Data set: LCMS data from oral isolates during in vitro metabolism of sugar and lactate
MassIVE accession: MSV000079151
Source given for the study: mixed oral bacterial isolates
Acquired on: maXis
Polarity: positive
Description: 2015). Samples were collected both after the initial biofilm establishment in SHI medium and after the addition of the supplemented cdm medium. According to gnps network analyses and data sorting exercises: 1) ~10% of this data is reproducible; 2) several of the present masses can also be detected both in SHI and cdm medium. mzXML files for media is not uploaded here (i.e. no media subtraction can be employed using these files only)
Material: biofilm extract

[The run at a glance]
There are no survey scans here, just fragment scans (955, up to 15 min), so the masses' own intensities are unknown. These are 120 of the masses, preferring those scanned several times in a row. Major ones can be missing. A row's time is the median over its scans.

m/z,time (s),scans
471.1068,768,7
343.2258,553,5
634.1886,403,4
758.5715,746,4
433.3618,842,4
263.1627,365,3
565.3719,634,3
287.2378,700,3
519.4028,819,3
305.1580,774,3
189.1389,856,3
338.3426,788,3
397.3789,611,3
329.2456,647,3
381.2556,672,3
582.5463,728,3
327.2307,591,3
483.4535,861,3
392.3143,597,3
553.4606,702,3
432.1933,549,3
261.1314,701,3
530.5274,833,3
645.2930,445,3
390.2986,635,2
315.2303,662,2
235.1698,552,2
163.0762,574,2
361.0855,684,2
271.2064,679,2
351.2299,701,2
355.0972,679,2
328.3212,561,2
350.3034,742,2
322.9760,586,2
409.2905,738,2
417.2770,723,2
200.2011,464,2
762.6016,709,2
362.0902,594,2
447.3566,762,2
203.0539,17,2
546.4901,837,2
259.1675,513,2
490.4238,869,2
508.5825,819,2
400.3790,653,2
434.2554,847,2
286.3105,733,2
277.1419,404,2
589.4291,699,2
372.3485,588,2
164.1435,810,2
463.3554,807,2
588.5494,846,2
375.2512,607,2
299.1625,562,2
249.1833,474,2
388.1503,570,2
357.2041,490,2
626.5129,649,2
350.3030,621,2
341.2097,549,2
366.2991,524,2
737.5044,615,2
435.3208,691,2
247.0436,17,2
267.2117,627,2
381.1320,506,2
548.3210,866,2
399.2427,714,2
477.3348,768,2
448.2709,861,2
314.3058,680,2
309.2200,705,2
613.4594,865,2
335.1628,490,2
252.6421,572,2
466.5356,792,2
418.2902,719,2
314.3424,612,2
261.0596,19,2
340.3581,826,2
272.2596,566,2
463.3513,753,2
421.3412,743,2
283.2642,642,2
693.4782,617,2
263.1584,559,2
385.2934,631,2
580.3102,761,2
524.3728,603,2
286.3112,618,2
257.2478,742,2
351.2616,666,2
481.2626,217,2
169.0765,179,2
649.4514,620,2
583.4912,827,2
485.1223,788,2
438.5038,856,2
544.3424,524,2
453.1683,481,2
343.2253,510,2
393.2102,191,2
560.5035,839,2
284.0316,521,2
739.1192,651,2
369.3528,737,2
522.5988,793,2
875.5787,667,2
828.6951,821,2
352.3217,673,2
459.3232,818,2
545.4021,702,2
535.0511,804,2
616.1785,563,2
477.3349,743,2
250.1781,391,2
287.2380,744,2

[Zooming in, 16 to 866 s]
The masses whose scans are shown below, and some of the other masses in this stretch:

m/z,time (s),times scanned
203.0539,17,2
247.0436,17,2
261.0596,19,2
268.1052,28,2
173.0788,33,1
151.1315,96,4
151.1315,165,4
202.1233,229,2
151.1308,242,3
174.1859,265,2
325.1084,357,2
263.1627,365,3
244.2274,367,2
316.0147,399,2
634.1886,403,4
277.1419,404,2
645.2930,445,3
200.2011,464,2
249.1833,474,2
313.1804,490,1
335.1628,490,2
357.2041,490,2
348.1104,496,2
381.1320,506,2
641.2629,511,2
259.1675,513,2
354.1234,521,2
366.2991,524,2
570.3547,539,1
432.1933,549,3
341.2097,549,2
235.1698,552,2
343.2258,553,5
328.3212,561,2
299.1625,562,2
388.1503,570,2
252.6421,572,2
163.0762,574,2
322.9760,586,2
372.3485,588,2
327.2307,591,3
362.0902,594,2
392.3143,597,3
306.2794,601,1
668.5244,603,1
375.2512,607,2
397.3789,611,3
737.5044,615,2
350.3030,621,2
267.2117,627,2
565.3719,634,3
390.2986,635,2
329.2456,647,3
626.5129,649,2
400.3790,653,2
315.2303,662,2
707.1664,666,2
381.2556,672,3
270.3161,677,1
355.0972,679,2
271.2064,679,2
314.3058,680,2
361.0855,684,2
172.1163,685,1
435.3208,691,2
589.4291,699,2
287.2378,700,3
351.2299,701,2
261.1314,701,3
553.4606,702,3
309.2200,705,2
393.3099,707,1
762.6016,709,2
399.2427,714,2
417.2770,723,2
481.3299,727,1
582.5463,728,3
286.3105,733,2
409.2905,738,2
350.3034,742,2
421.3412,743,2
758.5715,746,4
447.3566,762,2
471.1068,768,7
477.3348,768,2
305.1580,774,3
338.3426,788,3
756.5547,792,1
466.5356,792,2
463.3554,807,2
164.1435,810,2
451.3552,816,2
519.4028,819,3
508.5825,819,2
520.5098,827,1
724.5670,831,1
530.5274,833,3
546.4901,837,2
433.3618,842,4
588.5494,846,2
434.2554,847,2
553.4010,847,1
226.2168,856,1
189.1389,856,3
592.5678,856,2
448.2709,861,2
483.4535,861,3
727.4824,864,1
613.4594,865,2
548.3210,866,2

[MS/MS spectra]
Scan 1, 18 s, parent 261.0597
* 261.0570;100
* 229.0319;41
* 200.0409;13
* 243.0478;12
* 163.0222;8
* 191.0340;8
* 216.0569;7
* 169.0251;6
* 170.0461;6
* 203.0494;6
Mass differences fit H2O to 243.0478, CH4O to 229.0319.

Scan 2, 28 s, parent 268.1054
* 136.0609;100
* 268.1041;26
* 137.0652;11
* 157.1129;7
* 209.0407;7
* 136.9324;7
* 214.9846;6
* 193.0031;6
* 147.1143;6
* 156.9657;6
Tentative composition C10H14N5O4+.
Peaks:
- 268.1041 C10H14N5O4+ (precursor)
- 136.0609 C5H6N5+ (C5H8O4 lost)

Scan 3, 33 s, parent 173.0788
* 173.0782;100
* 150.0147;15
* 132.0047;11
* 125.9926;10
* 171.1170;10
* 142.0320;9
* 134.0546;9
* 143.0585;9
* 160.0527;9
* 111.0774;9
No annotation.

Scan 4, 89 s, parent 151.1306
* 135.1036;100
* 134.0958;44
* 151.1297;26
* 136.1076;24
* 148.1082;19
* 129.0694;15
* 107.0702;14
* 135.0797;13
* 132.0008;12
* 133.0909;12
Not annotated.

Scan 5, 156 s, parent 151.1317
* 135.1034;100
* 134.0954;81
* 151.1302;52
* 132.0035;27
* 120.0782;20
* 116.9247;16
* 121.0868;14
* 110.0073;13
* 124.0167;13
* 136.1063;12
Unassigned.

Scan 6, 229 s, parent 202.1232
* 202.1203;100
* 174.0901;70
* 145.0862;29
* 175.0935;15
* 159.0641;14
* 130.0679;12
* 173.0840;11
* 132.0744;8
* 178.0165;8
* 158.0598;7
Likely formula C13H15NO ([M+H]+, ion C13H16NO+).
Peaks:
- 202.1203 C13H16NO+ (precursor)
- 174.0901 C11H12NO+ (C2H4 lost)
- 158.0598 C10H8NO+ (C3H8 lost)
Possible structures for C13H15NO [M+H]+ (probability):
- 6-ethoxy-2,4-dimethylquinoline, CCOc1ccc2nc(C)cc(C)c2c1: 38%
- 6-ethoxy-2,3-dimethylquinoline, CCOc1ccc2nc(C)c(C)cc2c1: 5%
- something else: 57%

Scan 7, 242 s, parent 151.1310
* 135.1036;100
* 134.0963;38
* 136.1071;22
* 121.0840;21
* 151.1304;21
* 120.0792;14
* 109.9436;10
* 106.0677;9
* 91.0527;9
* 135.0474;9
Small ions: 121.0840 C5H13O3+.

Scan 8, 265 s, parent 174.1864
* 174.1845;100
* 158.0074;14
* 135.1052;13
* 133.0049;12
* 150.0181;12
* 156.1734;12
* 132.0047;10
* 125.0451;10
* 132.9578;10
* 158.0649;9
Tentative composition C10H24NO+. This scan alone may not settle the call.

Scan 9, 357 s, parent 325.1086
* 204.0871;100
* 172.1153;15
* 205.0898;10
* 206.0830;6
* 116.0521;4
Likely formula C12H24N2O2S3 ([M+H]+, ion C12H25N2O2S3+).
Peaks:
- 204.0871 C9H18NS2+ (C3H7NO2S lost)
- 172.1153 C9H18NS+ (C3H7NO2S2 lost)
- 116.0521 C5H10NS+
Possible structures for C12H24N2O2S3 [M+H]+ (probability):
- CCCCN(CCCC)C(=S)SSCC(N)C(=O)O (in silico): 21%
- something else: 79%

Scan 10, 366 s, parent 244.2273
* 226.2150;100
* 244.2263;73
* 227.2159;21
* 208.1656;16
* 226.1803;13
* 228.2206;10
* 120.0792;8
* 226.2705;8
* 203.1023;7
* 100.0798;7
Tentative composition C14H30NO2+.
Peaks:
- 244.2263 C14H30NO2+ (precursor)
- 226.2150 C14H28NO+ (H2O lost)

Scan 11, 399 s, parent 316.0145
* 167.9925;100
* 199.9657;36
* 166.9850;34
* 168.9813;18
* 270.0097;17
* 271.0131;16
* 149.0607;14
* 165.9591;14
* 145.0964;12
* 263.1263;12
Tentative composition C12H14NO3S3+.
Peaks:
- 270.0097 C11H12NOS3+ (CH2O2 lost)
- 199.9657 C7H6NS3+ (C5H8O3 lost)
- 167.9925 C7H6NS2+ (C5H8O3S lost)
- 149.0607 C9H9O2+ (C3H5NOS3 lost)
Possible structures for C12H13NO3S3 [M+H]+ (probability):
- CC(=CCN1C(=S)Sc2ccccc21)CS(=O)(=O)O: 13%
- something else: 87%

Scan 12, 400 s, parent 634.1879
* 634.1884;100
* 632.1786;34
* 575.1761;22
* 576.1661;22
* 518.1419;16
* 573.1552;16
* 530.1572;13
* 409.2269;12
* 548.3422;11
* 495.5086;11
Not annotated.

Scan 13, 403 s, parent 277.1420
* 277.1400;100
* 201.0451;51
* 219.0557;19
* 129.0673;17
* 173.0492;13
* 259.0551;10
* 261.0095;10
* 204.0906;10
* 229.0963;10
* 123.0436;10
Unknown.

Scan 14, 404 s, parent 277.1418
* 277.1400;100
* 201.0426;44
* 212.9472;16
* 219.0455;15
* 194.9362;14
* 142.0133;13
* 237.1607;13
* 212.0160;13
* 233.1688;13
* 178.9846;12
Not annotated.

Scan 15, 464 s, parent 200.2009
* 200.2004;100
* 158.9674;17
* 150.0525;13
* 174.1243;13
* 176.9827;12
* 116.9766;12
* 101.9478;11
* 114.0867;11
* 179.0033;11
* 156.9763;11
Tentative composition C12H26NO+. This scan alone may not settle the call. Some main peaks are unassigned, so the spectrum may be mixed.

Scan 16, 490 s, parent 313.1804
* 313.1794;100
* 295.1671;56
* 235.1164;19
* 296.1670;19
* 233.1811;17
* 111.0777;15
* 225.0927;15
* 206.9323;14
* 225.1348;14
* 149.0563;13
Tentative composition C20H25O3+. Some main peaks are unassigned, so the spectrum may be mixed.

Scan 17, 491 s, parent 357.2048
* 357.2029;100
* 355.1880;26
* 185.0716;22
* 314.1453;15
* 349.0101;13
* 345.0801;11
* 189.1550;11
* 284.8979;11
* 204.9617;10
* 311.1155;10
No annotation.

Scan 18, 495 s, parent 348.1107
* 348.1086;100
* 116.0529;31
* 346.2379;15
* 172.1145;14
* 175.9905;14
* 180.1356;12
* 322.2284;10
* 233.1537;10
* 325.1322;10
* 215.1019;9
Unassigned.

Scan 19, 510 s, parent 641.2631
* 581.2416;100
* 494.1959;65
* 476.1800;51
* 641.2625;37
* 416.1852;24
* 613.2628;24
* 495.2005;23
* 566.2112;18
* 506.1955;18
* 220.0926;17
Mass differences fit CO to 613.2628, C2H4O2 to 581.2416. Ranked ion formulas (unconfirmed): C34H41O12+ 0.18.

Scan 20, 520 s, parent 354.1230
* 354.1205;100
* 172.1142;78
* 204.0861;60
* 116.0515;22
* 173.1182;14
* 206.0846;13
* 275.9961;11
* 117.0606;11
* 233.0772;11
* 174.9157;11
Ranked ion formulas (unconfirmed): C13H24NO8S+ 0.16.

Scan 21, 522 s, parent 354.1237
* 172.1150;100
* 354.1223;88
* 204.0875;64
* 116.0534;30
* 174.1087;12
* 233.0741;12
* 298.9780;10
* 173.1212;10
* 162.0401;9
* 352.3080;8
No confident match or formula.

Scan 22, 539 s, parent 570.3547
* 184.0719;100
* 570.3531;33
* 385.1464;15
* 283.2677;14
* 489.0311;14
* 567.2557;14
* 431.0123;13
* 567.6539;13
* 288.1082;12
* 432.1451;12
Tentative composition C30H53NO7P+. This scan alone may not settle the call.

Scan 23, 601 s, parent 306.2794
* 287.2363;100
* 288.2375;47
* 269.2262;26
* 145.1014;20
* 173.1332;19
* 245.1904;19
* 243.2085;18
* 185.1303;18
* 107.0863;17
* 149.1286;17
Tentative composition C20H36NO+. This scan alone may not settle the call. Some main peaks are unassigned, so the spectrum may be mixed.

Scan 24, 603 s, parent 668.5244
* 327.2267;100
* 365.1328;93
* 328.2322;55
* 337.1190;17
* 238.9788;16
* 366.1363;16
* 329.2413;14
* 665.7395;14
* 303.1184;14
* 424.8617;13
Ranked ion formulas (unconfirmed): C35H75NO8P+ 0.13.

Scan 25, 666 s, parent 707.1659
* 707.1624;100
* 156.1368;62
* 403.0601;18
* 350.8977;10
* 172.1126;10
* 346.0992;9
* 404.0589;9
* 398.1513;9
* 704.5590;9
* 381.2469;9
Ranked ion formulas (unconfirmed): C22H36N4O20P+ 0.10.

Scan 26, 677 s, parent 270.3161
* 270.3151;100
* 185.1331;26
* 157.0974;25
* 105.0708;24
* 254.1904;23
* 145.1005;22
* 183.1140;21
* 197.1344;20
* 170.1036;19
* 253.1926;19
Tentative composition C18H40N+. Some main peaks are unassigned, so the spectrum may be mixed.

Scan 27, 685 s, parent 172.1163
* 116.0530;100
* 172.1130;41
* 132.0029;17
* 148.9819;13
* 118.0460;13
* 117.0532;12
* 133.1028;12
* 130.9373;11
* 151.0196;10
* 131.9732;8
Likely formula C9H17NS ([M+H]+, ion C9H18NS+).
Peaks:
- 133.1028 C7H17S+ (C2HN lost)
- 116.0530 C5H10NS+ (C4H8 lost)
Possible structures for C9H17NS [M+H]+ (probability):
- CC1=NC(CC(C)C)SC1C: 46%
- something else: 54%

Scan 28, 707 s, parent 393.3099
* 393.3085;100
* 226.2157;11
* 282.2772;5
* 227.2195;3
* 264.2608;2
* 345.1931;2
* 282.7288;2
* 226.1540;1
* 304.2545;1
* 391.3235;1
Tentative composition C21H46O4P+. Possibly formed in the source.

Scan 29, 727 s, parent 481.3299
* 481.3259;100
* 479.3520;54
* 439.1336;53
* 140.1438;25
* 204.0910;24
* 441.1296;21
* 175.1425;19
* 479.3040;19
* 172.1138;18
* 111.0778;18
Small ions: 140.1438 C9H18N+.

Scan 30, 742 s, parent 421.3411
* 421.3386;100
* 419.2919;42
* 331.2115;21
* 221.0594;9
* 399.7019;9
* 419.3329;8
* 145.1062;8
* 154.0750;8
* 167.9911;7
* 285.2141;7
Tentative composition C23H50O4P+. Possibly formed in the source.

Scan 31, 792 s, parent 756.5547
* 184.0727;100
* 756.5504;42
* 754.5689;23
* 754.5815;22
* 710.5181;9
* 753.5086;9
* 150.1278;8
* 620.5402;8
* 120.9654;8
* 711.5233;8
Probably PC 34:3, C42H78NO8P, as [M+H]+.
Peaks:
- 756.5504 C42H79NO8P+ (precursor)
- 711.5233 C41H76O7P+ (CH3NO lost)
- 710.5181 C40H73NO7P+ (C2H6O lost)
- 184.0727 C5H15NO4P+
- 150.1278 C10H16N+

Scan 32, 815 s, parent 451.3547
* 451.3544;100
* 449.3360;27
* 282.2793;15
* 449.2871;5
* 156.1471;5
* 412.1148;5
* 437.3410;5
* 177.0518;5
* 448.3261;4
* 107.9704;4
Ranked ion formulas (unconfirmed): C26H47N2O4+ 0.11.

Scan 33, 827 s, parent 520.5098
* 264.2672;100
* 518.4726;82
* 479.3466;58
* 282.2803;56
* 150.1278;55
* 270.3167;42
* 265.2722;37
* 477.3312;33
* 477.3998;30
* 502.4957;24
Tentative composition C34H66NO2+.

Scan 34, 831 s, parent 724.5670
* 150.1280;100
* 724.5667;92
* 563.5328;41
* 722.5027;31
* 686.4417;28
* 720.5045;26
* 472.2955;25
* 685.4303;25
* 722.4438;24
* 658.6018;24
Small ions: 150.1280 C10H16N+.

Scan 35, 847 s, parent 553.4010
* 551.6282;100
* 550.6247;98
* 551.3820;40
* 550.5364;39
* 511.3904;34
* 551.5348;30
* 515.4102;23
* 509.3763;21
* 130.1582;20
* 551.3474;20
Mass differences fit C2H2O to 511.3904. Small ions: 130.1582 C8H20N+.

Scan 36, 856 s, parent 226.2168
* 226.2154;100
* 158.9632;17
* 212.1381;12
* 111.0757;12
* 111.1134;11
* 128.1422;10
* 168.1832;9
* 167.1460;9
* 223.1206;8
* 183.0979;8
Tentative composition C14H28NO+. This scan alone may not settle the call.

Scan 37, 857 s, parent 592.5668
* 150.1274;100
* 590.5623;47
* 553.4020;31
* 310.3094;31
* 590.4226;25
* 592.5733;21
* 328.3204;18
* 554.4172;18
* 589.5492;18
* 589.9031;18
Tentative composition C38H74NO3+. Another ion of the same compound would help confirm this. Some main peaks are unassigned, so the spectrum may be mixed.

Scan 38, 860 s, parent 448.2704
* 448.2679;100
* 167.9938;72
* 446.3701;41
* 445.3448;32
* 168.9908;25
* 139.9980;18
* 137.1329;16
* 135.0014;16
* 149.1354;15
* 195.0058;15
Small ions: 137.1329 C10H17+.

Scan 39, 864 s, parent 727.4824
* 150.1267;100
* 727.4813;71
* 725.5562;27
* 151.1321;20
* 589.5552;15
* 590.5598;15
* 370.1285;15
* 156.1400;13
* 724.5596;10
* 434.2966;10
Unassigned.

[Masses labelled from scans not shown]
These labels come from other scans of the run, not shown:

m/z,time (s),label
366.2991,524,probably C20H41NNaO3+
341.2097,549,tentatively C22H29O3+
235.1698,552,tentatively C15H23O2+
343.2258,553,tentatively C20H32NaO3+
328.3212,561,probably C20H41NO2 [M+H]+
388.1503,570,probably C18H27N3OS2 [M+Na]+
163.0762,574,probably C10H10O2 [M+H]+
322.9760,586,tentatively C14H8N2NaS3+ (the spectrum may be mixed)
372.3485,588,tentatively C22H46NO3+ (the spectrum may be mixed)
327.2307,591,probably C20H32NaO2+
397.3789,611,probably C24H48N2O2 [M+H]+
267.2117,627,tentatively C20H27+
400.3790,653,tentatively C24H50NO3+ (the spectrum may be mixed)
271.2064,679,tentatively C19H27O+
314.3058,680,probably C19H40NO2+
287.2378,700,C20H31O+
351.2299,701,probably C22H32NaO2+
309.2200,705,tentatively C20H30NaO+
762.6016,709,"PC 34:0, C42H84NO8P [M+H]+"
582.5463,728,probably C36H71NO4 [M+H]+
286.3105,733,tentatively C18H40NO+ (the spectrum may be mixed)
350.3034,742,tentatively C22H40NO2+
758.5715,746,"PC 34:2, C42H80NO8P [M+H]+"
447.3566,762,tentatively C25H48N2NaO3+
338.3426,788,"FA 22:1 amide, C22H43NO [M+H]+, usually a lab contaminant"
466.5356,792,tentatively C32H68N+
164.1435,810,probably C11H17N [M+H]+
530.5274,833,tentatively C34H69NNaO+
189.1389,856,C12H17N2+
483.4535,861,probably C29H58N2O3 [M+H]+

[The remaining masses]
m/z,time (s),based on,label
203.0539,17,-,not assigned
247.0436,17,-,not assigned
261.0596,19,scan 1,not assigned
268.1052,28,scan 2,tentatively C10H14N5O4+
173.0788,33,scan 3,not assigned
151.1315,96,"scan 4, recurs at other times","not assigned (perhaps background, or a peak's tail)"
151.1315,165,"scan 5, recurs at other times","not assigned (perhaps background, or a peak's tail)"
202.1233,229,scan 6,probably C13H15NO [M+H]+
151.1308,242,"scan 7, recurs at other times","not assigned (perhaps background, or a peak's tail)"
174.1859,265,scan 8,tentatively C10H24NO+
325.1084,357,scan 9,probably C12H24N2O2S3 [M+H]+
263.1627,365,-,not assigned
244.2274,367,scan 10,tentatively C14H30NO2+
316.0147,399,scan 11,tentatively C12H14NO3S3+
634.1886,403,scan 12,not assigned
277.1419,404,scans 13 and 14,not assigned
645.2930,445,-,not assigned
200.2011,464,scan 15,tentatively C12H26NO+ (the spectrum may be mixed)
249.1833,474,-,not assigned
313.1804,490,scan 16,tentatively C20H25O3+ (the spectrum may be mixed)
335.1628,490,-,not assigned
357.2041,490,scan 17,not assigned
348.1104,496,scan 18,not assigned
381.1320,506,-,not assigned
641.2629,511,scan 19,not assigned
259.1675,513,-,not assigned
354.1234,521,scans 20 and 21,not assigned
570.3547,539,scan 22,tentatively C30H53NO7P+
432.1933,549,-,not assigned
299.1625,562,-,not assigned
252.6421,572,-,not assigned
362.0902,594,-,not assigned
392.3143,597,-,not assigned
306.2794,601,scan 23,tentatively C20H36NO+ (the spectrum may be mixed)
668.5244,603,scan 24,not assigned
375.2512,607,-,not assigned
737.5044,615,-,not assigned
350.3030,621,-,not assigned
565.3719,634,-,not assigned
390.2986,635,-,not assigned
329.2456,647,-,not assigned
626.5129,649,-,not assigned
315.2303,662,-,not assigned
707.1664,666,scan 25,not assigned
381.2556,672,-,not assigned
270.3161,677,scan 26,tentatively C18H40N+ (the spectrum may be mixed)
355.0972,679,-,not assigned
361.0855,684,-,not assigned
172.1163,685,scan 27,probably C9H17NS [M+H]+
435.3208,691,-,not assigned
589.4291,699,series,"likely an ethoxylated polymer, one of a series 44.026 Da apart in neutral mass"
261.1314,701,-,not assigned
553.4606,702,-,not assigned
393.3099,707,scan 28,tentatively C21H46O4P+
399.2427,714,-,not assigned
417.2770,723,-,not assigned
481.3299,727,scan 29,not assigned
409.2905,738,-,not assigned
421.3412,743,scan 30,tentatively C23H50O4P+
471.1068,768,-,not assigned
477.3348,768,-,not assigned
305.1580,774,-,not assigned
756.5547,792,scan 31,"likely PC 34:3, C42H78NO8P [M+H]+"
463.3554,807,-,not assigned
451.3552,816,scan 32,not assigned
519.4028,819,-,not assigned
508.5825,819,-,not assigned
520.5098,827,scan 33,tentatively C34H66NO2+
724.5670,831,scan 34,not assigned
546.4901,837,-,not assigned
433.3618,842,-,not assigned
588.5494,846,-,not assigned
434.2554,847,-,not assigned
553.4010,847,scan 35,not assigned
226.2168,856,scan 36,tentatively C14H28NO+
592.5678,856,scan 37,tentatively C38H74NO3+ (the spectrum may be mixed)
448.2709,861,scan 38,not assigned
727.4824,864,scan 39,not assigned
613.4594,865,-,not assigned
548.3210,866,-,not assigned